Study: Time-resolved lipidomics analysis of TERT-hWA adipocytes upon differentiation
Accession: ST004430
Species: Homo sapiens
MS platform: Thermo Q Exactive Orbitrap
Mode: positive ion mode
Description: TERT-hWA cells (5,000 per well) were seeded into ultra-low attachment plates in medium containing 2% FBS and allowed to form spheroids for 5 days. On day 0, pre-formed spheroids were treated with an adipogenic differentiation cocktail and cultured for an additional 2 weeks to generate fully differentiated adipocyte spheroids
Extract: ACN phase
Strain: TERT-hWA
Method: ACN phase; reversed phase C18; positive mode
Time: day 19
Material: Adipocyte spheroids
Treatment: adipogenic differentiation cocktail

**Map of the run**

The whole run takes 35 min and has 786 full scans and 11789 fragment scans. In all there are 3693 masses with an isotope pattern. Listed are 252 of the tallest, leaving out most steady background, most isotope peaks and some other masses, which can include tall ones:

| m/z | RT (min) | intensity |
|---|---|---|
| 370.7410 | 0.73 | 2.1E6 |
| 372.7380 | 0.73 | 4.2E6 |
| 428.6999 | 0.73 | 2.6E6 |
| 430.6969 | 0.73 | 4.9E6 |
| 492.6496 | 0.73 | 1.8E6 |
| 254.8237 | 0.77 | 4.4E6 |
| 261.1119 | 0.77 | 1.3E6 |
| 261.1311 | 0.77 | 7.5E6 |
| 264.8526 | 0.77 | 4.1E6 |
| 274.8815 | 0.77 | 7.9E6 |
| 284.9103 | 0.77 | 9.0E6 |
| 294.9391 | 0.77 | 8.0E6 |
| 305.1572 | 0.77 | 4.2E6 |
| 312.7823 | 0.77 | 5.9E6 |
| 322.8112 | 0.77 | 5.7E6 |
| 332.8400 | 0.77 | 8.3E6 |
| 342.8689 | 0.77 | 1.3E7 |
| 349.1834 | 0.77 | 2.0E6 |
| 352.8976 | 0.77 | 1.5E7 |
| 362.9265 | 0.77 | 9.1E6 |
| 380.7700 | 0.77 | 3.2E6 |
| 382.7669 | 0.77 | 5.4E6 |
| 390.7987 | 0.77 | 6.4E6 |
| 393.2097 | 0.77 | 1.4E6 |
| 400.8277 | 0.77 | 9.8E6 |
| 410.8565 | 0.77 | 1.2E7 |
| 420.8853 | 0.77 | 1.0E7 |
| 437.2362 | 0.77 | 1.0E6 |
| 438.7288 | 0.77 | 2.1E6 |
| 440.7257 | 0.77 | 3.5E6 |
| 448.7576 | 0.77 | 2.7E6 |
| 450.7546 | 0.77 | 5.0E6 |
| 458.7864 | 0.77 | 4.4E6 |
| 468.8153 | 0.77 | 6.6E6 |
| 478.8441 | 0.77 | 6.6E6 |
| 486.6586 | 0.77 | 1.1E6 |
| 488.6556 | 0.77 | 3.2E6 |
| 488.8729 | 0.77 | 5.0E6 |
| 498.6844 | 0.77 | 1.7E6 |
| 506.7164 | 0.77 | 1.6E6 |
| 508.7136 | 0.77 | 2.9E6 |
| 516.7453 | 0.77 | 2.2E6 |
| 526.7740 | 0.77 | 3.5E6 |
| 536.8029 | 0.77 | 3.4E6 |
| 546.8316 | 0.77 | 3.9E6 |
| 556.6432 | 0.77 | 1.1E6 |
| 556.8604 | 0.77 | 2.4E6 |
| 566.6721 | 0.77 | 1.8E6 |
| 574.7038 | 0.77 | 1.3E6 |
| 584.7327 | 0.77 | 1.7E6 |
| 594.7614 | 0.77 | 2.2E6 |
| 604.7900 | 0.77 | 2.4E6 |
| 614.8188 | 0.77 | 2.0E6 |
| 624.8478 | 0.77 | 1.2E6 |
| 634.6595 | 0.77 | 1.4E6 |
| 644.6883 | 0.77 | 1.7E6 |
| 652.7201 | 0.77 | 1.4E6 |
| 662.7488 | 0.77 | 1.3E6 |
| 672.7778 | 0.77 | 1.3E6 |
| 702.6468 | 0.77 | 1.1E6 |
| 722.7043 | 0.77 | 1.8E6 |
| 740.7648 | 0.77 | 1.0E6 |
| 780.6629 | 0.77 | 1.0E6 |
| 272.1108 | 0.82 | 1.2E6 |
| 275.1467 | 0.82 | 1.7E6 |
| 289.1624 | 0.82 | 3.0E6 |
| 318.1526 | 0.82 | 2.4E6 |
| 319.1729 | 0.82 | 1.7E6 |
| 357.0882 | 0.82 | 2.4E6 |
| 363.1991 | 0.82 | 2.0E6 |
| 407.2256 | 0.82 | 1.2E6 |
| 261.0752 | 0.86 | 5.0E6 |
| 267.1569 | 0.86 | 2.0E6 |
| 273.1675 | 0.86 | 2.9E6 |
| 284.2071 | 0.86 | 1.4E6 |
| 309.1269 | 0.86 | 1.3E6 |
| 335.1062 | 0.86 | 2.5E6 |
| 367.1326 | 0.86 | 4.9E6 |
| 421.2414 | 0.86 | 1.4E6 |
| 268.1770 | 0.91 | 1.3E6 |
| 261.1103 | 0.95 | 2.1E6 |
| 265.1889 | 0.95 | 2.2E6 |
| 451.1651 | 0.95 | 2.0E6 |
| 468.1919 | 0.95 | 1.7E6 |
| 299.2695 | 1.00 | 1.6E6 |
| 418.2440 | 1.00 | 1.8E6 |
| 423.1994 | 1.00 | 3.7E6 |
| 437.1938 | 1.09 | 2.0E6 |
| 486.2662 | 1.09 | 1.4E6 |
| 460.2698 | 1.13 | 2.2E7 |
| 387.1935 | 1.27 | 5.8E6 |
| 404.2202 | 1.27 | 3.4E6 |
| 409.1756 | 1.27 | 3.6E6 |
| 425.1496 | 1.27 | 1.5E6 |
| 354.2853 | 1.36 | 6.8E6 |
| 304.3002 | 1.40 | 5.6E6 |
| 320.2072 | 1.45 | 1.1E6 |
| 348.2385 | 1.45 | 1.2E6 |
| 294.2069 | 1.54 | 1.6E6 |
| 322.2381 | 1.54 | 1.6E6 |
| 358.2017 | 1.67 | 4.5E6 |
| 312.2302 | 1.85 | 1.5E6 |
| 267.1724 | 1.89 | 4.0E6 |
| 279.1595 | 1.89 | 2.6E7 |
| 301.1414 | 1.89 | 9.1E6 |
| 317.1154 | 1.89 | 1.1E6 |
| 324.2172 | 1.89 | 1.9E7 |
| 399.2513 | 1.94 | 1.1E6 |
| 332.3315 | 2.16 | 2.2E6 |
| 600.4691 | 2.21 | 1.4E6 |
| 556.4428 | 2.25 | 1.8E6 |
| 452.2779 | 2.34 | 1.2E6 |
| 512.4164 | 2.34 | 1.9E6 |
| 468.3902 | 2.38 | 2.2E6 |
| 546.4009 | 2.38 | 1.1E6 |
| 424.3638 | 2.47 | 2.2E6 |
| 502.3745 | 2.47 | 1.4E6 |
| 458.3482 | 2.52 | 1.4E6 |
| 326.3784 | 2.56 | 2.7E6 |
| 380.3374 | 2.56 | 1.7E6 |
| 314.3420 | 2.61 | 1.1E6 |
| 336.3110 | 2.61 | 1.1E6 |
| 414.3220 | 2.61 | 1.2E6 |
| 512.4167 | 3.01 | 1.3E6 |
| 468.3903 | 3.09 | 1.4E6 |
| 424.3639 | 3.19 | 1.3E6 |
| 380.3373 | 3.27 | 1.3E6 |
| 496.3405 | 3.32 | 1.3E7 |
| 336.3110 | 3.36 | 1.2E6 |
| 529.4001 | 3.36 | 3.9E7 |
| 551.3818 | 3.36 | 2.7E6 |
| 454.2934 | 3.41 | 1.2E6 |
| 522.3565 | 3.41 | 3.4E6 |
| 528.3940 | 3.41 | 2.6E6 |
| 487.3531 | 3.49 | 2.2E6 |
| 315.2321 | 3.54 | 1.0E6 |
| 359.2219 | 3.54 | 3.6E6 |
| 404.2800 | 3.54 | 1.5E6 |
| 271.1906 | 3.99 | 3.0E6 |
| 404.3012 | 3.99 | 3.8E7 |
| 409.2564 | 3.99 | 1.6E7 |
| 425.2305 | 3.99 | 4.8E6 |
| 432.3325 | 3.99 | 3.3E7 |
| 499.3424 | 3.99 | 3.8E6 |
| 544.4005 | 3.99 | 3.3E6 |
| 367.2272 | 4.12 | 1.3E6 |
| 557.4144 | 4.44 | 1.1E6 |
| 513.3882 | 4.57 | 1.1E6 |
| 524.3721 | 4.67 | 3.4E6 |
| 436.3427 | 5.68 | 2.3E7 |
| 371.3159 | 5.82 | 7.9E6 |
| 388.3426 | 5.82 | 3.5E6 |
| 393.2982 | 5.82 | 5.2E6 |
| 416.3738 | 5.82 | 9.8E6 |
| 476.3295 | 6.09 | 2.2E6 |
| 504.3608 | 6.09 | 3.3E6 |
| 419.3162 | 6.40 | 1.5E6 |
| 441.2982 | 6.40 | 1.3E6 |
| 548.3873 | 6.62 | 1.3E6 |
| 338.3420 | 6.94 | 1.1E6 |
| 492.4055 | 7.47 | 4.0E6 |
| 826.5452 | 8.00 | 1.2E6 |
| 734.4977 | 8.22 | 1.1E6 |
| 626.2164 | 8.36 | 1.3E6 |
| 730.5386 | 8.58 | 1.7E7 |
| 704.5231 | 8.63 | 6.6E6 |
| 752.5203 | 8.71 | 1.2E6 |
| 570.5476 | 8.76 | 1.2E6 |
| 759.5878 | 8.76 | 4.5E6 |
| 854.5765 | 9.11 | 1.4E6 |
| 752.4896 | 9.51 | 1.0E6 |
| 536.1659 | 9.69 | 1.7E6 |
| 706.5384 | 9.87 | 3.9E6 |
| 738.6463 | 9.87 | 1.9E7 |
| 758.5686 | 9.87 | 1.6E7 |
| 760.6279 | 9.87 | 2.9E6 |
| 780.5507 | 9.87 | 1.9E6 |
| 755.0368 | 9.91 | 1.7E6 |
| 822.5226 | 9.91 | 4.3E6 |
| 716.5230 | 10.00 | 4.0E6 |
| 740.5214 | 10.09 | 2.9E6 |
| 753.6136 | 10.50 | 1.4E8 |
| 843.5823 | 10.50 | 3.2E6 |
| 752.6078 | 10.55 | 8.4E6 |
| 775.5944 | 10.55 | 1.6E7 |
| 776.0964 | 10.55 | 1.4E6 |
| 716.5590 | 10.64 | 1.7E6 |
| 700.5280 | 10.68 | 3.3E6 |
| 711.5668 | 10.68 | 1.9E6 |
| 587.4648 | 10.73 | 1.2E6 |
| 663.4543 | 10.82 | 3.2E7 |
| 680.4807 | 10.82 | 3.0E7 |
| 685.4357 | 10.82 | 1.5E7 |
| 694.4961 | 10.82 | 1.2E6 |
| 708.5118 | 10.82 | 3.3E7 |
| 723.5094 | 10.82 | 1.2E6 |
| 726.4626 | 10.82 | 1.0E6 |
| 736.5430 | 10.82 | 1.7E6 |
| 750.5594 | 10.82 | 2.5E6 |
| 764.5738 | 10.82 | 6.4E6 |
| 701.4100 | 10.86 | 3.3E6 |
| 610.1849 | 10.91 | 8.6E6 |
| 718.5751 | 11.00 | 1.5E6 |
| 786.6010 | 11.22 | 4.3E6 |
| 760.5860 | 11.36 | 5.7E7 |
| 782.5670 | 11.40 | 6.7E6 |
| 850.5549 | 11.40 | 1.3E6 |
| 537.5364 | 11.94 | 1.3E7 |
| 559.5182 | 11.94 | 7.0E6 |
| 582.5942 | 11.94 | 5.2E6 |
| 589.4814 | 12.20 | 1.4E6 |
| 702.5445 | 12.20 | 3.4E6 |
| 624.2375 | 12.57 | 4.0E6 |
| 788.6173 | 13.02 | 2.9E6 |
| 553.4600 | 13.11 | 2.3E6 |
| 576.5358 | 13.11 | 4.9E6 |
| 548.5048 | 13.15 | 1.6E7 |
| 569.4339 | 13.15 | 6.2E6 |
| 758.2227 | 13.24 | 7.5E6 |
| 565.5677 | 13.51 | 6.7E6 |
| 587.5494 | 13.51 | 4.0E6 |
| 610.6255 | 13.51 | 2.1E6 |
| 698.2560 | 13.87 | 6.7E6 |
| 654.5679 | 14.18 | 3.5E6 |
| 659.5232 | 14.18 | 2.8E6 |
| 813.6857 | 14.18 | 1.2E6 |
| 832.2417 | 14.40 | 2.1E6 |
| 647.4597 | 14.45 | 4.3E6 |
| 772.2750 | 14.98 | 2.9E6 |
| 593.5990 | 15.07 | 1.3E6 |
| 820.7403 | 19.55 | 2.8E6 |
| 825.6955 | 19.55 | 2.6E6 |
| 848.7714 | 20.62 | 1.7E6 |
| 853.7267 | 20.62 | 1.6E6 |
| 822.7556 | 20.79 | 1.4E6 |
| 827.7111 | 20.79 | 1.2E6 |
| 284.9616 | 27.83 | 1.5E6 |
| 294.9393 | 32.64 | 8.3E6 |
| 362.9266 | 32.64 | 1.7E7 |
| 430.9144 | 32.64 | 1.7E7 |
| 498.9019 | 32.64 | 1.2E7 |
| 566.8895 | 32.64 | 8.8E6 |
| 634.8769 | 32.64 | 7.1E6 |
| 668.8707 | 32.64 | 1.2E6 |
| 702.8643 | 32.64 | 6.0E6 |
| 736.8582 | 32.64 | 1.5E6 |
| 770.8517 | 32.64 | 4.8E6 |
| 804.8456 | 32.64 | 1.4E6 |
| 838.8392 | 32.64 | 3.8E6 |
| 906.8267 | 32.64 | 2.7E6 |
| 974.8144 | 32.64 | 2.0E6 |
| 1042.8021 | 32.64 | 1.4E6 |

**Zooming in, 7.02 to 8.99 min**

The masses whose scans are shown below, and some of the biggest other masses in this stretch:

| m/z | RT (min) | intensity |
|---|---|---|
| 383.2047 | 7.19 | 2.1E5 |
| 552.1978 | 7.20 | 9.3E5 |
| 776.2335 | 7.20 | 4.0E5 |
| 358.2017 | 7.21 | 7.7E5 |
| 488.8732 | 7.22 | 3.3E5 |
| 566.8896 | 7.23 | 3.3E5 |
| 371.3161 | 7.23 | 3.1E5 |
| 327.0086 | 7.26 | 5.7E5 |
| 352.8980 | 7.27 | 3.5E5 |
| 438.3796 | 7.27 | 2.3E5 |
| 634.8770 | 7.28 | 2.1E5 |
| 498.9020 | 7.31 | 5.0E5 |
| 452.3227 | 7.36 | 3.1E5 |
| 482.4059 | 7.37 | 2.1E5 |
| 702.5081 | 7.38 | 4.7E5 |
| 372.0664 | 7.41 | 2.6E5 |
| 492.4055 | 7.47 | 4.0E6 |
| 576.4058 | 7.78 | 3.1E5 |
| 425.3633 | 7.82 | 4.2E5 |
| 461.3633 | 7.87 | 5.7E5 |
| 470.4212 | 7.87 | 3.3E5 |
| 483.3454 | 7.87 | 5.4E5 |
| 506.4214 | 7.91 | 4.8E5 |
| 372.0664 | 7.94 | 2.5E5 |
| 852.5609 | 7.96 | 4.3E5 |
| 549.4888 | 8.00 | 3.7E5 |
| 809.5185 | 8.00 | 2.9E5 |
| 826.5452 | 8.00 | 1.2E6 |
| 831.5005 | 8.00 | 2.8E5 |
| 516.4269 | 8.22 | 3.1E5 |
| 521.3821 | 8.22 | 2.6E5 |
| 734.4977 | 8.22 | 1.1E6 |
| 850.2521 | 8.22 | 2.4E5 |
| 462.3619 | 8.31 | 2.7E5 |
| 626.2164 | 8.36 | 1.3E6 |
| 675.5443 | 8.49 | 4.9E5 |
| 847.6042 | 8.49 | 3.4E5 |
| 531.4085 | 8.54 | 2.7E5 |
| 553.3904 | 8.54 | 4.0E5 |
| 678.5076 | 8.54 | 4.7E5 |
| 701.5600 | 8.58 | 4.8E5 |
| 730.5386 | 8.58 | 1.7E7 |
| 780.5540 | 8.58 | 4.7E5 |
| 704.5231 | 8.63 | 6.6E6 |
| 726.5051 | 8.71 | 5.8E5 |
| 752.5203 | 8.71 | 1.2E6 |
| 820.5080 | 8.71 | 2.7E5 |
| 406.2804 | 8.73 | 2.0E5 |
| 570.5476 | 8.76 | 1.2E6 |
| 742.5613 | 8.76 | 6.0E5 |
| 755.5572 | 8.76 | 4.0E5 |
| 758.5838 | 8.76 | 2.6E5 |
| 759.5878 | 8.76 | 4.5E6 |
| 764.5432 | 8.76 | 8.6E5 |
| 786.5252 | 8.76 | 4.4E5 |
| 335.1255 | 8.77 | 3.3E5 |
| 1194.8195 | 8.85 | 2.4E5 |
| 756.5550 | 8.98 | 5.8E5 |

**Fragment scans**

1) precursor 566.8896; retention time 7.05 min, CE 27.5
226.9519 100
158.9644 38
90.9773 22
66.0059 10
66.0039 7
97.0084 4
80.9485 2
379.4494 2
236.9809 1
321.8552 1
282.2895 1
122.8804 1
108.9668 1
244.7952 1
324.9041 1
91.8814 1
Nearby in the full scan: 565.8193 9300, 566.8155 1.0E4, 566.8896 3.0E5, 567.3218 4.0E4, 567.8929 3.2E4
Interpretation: Reads as salt cluster ion.

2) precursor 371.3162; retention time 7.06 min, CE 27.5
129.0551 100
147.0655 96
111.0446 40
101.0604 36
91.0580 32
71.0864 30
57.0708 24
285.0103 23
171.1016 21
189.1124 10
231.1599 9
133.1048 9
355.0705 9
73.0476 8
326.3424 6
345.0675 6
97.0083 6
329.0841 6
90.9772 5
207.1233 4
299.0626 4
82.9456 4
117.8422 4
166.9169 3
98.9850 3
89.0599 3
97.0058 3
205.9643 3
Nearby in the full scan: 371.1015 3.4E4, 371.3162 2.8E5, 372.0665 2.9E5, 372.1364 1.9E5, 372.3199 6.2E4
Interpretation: [M+H]+ of C22H42O4, probably Di(2-ethylhexyl) adipate, CCCCC(CC)COC(=O)CCCCC(=O)OCC(CC)CCCC.
Candidates for C22H42O4 [M+H]+, with the chance of each: Di(2-ethylhexyl) adipate, CCCCC(CC)COC(=O)CCCCC(=O)OCC(CC)CCCC: 0.85; none of these: 0.15
Assigned peaks: m/z 57.0708 C4H9+ (piece *CCCC); m/z 71.0864 C5H11+; m/z 101.0604 C5H9O2+; m/z 111.0446 C6H7O2+; m/z 129.0551 C6H9O3+; m/z 147.0655 C6H11O4+; m/z 171.1016 C9H15O3+; m/z 189.1124 C9H17O4+ (C13H26 lost); m/z 231.1599 C12H23O4+ (C10H20 lost)

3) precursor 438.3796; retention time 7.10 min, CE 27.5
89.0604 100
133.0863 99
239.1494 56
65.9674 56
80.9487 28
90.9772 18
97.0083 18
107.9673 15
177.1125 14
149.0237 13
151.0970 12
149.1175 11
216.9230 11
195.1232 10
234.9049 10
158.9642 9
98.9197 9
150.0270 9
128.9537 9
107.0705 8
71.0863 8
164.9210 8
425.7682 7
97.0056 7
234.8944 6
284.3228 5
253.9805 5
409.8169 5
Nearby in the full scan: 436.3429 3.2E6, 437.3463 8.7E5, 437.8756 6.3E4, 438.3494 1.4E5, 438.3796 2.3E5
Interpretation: C23H52NO6+; most likely C23H48O6 as [M+NH4]+. No structure assigned. Likely class: Organooxygen compounds.
Candidates for C23H48O6 [M+NH4]+, with the chance of each: 2-[2-[2-[2-(2-tridecoxyethoxy)ethoxy]ethoxy]ethoxy]ethanol, CCCCCCCCCCCCCOCCOCCOCCOCCOCCO: 0.20; CCCCCCCCCCCC(C)OCCOCCOCCOCCOCCO (in silico): 0.08; none of these: 0.72
Assigned peaks: m/z 71.0863 C5H11+; m/z 107.0705 C4H11O3+; m/z 149.1175 C7H17O3+; m/z 151.0970 C6H15O4+; m/z 195.1232 C8H19O5+; m/z 239.1494 C10H23O6+ (C13H29N lost)

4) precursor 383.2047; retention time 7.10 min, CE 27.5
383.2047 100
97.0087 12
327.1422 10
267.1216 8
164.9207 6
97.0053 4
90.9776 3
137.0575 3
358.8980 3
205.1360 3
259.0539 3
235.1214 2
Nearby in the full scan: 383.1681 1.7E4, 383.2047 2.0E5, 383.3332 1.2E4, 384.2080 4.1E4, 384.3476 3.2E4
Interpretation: Ion formula C18H32NaO7+; adduct and structure open. A better scan would help confirm this.

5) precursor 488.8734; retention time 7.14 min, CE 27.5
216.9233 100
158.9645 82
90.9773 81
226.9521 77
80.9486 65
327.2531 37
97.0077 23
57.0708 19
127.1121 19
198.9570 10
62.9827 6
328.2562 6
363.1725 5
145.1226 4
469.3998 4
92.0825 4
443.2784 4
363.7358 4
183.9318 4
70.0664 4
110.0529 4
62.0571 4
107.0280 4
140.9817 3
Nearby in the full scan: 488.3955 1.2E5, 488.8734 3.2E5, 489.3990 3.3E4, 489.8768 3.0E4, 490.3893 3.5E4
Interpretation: Reads as inorganic or metal-containing ion.

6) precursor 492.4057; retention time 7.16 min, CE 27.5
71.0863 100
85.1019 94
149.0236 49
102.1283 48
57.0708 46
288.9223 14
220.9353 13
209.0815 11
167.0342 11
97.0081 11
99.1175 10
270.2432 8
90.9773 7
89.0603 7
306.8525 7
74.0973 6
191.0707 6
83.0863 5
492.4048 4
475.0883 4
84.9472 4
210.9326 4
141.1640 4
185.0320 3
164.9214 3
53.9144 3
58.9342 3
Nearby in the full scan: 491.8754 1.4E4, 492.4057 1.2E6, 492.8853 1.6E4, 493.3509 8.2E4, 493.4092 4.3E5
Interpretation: Ion formula probably C30H54NO4+.
Assigned peaks: m/z 57.0708 C4H9+; m/z 71.0863 C5H11+; m/z 83.0863 C6H11+; m/z 85.1019 C6H13+; m/z 99.1175 C7H15+; m/z 149.0236 C8H5O3+; m/z 167.0342 C8H7O4+; m/z 191.0707 C11H11O3+; m/z 209.0815 C11H13O4+; m/z 270.2432 C16H32NO2+; m/z 492.4048 C30H54NO4+ (precursor)

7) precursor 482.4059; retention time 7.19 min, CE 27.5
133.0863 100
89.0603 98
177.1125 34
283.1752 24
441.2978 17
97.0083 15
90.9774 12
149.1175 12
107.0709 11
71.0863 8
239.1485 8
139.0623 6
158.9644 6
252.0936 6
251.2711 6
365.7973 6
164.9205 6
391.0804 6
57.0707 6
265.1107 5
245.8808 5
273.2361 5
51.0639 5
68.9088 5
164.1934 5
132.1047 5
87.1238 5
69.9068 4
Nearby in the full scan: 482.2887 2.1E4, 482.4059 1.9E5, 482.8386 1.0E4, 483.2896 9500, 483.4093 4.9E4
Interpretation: C25H56NO7+; most likely C25H52O7 as [M+NH4]+. No structure assigned.
Candidates for C25H52O7 [M+NH4]+, with the chance of each: CCCCCCCCCCCCCOCCOCCOCCOCCOCCOCCO: 0.27; CCCCCCCCCCCC(C)OCCOCCOCCOCCOCCOCCO (in silico): 0.08; none of these: 0.65
Assigned peaks: m/z 57.0707 C4H9+; m/z 71.0863 C5H11+; m/z 107.0709 C4H11O3+; m/z 149.1175 C7H17O3+; m/z 283.1752 C12H27O7+ (C13H29N lost)

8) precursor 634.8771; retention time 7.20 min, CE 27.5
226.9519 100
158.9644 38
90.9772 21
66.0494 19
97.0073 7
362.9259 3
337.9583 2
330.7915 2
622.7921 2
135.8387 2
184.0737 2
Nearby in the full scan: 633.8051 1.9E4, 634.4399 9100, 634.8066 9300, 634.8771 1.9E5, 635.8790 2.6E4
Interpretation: Reads as salt cluster ion.

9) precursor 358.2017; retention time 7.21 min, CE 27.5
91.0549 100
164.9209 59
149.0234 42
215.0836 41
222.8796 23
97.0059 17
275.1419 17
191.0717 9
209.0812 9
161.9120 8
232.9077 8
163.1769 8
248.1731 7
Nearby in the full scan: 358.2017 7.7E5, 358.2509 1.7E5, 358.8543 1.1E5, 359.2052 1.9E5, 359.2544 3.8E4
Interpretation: Ion formula probably C21H28NO4+. This spectrum alone may not be enough to confirm it.

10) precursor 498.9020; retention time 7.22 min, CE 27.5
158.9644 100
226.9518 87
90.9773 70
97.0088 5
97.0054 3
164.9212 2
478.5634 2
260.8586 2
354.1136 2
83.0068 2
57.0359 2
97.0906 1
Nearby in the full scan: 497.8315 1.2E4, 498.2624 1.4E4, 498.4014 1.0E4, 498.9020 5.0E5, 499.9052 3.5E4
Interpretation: Reads as salt cluster ion.

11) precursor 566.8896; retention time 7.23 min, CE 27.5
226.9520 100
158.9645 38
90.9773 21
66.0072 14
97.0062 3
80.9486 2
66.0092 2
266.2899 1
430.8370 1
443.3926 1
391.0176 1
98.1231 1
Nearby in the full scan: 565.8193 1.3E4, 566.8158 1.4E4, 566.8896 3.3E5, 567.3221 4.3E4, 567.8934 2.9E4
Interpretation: Reads as salt cluster ion.

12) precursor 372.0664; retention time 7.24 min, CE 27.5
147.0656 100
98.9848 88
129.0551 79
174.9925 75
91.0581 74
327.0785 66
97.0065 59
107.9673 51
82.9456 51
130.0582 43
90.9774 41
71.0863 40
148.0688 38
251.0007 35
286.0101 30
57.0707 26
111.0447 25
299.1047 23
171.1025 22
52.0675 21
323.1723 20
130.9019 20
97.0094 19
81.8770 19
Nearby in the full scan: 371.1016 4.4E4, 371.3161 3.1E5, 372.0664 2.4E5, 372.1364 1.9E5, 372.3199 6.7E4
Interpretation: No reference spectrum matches. No confident formula. Small ions: 171.1025 C9H15O3+, 147.0656 C6H11O4+, 129.0551 C6H9O3+, 111.0447 C6H7O2+. The spectrum may be mixed.

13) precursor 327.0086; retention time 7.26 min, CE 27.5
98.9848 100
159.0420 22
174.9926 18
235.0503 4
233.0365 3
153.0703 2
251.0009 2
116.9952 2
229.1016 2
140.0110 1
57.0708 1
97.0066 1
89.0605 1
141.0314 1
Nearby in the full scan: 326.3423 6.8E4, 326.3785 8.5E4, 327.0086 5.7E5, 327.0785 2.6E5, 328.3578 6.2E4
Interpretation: Ion formula probably C9H19Cl3O4P+.

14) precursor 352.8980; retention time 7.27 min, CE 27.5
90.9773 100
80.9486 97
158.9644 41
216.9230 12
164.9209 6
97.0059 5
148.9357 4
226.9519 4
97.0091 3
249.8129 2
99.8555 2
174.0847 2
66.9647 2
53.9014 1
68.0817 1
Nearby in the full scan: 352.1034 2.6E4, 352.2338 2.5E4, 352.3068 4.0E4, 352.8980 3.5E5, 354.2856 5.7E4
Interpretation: Reads as inorganic or metal-containing ion.

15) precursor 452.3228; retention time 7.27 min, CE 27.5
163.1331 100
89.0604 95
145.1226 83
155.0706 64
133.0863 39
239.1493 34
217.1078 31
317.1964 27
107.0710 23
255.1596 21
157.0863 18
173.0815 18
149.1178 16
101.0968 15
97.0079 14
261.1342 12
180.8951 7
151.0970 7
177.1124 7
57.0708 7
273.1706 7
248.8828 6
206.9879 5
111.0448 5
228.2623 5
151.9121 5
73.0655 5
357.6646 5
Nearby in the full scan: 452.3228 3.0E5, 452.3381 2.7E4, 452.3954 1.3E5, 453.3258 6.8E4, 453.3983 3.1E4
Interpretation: [M+NH4]+ of C22H42O8, probably Bis[2-(2-butoxyethoxy)ethyl] hexandioate, CCCCOCCOCCOC(=O)CCCCC(=O)OCCOCCOCCCC.
Candidates for C22H42O8 [M+NH4]+, with the chance of each: Bis[2-(2-butoxyethoxy)ethyl] hexandioate, CCCCOCCOCCOC(=O)CCCCC(=O)OCCOCCOCCCC: 0.72; none of these: 0.28
Assigned peaks: m/z 57.0708 C4H9+ (piece *CCCC); m/z 73.0655 C4H9O+ (piece *OCCCC); m/z 89.0604 C4H9O2+; m/z 101.0968 C6H13O+ (piece *CCOCCCC); m/z 107.0710 C4H11O3+; m/z 111.0448 C6H7O2+; m/z 133.0863 C6H13O3+; m/z 145.1226 C8H17O2+ (piece *CCOCCOCCCC); m/z 149.1178 C7H17O3+; m/z 151.0970 C6H15O4+; m/z 155.0706 C8H11O3+; m/z 157.0863 C8H13O3+; m/z 163.1331 C8H19O3+ (piece *OCCOCCOCCCC); m/z 173.0815 C8H13O4+; m/z 177.1124 C8H17O4+; m/z 217.1078 C10H17O5+; m/z 239.1493 C10H23O6+

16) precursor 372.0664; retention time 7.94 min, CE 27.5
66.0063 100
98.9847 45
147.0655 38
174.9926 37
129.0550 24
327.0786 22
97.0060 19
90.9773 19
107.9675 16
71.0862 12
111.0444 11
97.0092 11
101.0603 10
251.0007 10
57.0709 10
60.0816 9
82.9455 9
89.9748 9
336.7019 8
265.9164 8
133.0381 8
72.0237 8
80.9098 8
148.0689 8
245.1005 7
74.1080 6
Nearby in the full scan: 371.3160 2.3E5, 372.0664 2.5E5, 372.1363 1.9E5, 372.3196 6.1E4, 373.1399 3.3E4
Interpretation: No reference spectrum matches. No confident formula. Small ions: 147.0655 C6H11O4+, 129.0550 C6H9O3+, 111.0444 C6H7O2+, 101.0603 C5H9O2+. The spectrum may be mixed.

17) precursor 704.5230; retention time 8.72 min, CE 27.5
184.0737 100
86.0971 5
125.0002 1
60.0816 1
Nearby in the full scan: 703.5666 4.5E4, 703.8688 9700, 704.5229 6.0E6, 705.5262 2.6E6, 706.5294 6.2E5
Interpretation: [M+H]+ of PC 30:1, C38H74NO8P.
Assigned peaks: m/z 86.0971 C5H12N+; m/z 184.0737 C5H15NO4P+

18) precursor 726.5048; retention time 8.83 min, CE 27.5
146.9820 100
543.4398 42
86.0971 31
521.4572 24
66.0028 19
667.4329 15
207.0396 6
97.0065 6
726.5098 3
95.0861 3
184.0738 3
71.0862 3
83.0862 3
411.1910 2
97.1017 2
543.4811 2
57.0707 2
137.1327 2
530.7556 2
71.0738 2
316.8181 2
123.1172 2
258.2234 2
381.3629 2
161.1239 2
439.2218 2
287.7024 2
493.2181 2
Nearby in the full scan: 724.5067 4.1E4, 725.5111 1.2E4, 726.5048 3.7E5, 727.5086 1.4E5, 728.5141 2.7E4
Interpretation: Appears at about the same time as scan 17, and together they fit one molecule, C38H74NO8P, as [M+H]+ there and [M+Na]+ here. So this ion is probably C38H74NNaO8P+.
Assigned peaks: m/z 86.0971 C5H12N+; m/z 146.9820 C2H5NaO4P+; m/z 207.0396 C5H13NaO5P+; m/z 521.4572 C33H61O4+; m/z 543.4398 C33H60NaO4+ (C5H14NO4P lost); m/z 667.4329 C35H65NaO8P+ (C3H9N lost); m/z 726.5098 C38H74NNaO8P+ (precursor)

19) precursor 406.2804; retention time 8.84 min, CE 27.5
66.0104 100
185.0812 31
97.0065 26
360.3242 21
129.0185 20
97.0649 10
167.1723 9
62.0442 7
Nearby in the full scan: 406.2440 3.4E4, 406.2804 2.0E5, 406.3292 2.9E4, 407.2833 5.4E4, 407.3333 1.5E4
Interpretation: Ion formula probably C20H40NO7+. This spectrum alone may not be enough to confirm it.
Candidates for C20H36O7 [M+NH4]+, with the chance of each: CCCCCCOC(=O)C(O)(CC(=O)OCCCC)CC(=O)OCCCC: 0.13; CCCCCCOC(=O)CC(O)(CC(=O)OCCCC)C(=O)OCCCC (in silico): 0.07; none of these: 0.80
Assigned peaks: m/z 66.0104 C4H2O+•; m/z 97.0649 C6H9O+; m/z 129.0185 C5H5O4+; m/z 185.0812 C9H13O4+

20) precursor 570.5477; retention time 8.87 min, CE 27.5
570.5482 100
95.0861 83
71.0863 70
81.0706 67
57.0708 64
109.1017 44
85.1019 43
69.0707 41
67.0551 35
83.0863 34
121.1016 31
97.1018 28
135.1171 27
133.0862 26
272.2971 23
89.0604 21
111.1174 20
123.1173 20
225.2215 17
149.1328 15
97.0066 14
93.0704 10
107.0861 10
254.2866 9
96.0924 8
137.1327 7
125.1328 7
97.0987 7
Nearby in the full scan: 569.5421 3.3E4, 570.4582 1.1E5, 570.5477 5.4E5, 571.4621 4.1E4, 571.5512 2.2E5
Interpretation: Ion formula probably C35H72NO4+. This spectrum alone may not be enough to confirm it.
Assigned peaks: m/z 57.0708 C4H9+; m/z 67.0551 C5H7+; m/z 69.0707 C5H9+; m/z 71.0863 C5H11+; m/z 81.0706 C6H9+; m/z 83.0863 C6H11+; m/z 85.1019 C6H13+; m/z 93.0704 C7H9+; m/z 95.0861 C7H11+; m/z 97.1018 C7H13+; m/z 107.0861 C8H11+; m/z 109.1017 C8H13+; m/z 111.1174 C8H15+; m/z 121.1016 C9H13+; m/z 123.1173 C9H15+; m/z 125.1328 C9H17+; m/z 135.1171 C10H15+; m/z 137.1327 C10H17+; m/z 149.1328 C11H17+; m/z 225.2215 C15H29O+; m/z 570.5482 C35H72NO4+ (precursor)

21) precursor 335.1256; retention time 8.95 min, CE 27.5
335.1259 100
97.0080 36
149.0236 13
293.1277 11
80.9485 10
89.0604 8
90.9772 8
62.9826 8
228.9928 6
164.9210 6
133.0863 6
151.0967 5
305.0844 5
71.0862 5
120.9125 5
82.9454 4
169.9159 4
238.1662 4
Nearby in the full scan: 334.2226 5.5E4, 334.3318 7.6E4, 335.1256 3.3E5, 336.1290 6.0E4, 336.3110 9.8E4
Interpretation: Likely calcium adduct ion: CaC12H25NO7+.

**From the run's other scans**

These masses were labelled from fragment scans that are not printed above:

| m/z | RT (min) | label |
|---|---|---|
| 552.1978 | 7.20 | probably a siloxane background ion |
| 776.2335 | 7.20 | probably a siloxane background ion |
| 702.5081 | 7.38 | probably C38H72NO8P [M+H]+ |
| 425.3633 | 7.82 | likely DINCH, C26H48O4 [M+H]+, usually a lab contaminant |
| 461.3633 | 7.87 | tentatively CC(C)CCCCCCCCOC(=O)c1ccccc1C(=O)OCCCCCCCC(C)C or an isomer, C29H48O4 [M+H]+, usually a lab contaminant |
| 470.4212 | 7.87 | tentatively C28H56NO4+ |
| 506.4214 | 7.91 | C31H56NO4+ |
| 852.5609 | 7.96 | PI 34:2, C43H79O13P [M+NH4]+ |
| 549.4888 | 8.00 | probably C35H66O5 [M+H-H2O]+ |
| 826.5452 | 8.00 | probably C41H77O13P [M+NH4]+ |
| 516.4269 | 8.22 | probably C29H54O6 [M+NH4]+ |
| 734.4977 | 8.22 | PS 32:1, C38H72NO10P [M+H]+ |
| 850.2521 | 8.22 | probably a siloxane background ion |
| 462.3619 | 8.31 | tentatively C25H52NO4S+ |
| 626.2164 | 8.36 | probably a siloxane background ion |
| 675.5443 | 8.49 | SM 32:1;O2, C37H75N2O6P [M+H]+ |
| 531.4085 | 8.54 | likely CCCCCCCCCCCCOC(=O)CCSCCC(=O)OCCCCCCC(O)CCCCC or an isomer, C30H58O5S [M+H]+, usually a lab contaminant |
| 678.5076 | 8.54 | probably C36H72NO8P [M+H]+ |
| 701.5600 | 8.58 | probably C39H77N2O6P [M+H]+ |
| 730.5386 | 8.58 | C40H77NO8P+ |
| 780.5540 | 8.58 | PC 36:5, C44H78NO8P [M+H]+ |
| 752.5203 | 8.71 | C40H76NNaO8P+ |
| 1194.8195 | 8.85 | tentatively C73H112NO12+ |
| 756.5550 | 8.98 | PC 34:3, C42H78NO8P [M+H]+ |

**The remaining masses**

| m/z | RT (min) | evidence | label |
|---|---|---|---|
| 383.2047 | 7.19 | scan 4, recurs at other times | probably C18H32NaO7+ (perhaps background, or a peak's tail) |
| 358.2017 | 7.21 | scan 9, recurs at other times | tentatively C21H28NO4+ (perhaps background, or a peak's tail) |
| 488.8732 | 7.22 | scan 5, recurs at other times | probably an inorganic or metal-containing ion (perhaps background, or a peak's tail) |
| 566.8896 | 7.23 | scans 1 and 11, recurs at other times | probably a salt cluster ion (perhaps background, or a peak's tail) |
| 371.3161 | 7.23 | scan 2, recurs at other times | likely Di(2-ethylhexyl) adipate, C22H42O4 [M+H]+, usually a lab contaminant (perhaps background, or a peak's tail) |
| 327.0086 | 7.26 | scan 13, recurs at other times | tentatively C9H19Cl3O4P+ (perhaps background, or a peak's tail) |
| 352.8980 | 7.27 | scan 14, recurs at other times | probably an inorganic or metal-containing ion (perhaps background, or a peak's tail) |
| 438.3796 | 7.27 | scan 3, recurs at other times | probably C23H48O6 [M+NH4]+ (perhaps background, or a peak's tail) |
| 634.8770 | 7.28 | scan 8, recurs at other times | probably a salt cluster ion (perhaps background, or a peak's tail) |
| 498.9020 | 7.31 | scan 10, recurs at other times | probably a salt cluster ion (perhaps background, or a peak's tail) |
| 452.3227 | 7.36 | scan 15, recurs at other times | likely Bis[2-(2-butoxyethoxy)ethyl] hexandioate, C22H42O8 [M+NH4]+, usually a lab contaminant (perhaps background, or a peak's tail) |
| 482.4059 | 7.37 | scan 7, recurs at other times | probably C25H52O7 [M+NH4]+ (perhaps background, or a peak's tail) |
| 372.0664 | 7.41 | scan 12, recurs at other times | unknown (perhaps background, or a peak's tail) |
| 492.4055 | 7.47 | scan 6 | tentatively C30H54NO4+ |
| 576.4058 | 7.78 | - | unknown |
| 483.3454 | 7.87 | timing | probably [M+Na]+ of the molecule that gives 461.3633 (C29H48O4), usually a lab contaminant |
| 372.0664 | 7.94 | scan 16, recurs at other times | unknown (perhaps background, or a peak's tail) |
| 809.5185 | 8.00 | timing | probably [M+H]+ of the molecule that gives 826.5452 (C41H77O13P) |
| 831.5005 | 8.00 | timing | probably [M+Na]+ of the molecule that gives 826.5452 (C41H77O13P) |
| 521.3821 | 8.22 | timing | probably [M+Na]+ of the molecule that gives 516.4269 (C29H54O6) |
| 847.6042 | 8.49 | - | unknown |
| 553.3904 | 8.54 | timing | probably [M+Na]+ of the molecule that gives 531.4085 (likely CCCCCCCCCCCCOC(=O)CCSCCC(=O)OCCCCCCC(O)CCCCC or an isomer), usually a lab contaminant |
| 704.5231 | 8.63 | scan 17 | PC 30:1, C38H74NO8P [M+H]+ |
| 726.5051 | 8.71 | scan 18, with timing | probably [M+Na]+ of the molecule that gives 704.5231 (PC 30:1) |
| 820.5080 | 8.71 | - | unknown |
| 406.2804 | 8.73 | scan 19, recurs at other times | tentatively C20H40NO7+ (perhaps background, or a peak's tail) |
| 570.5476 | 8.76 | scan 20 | tentatively C35H72NO4+ |
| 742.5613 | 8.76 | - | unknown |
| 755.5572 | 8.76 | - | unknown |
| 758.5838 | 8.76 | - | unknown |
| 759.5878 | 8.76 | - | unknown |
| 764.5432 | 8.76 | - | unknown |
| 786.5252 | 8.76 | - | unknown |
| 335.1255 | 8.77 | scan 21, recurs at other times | probably a calcium adduct ion (perhaps background, or a peak's tail) |

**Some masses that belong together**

- At 7.87 min, 2 masses probably come from one molecule, tentatively CC(C)CCCCCCCCOC(=O)c1ccccc1C(=O)OCCCCCCCC(C)C or an isomer (C29H48O4), usually a lab contaminant: 461.3633 [M+H]+ and 483.3454 [M+Na]+.
- At 8.00 min, 3 masses probably come from one molecule, C41H77O13P: 826.5452 [M+NH4]+, 809.5185 [M+H]+ and 831.5005 [M+Na]+.
- At 8.22 min, 2 masses probably come from one molecule, C29H54O6: 516.4269 [M+NH4]+ and 521.3821 [M+Na]+.
- At 8.54 min, 2 masses probably come from one molecule, likely CCCCCCCCCCCCOC(=O)CCSCCC(=O)OCCCCCCC(O)CCCCC or an isomer (C30H58O5S), usually a lab contaminant: 531.4085 [M+H]+ and 553.3904 [M+Na]+.
- At 8.63 min, 2 masses probably come from one molecule, PC 30:1 (C38H74NO8P): 704.5231 [M+H]+ and 726.5051 [M+Na]+.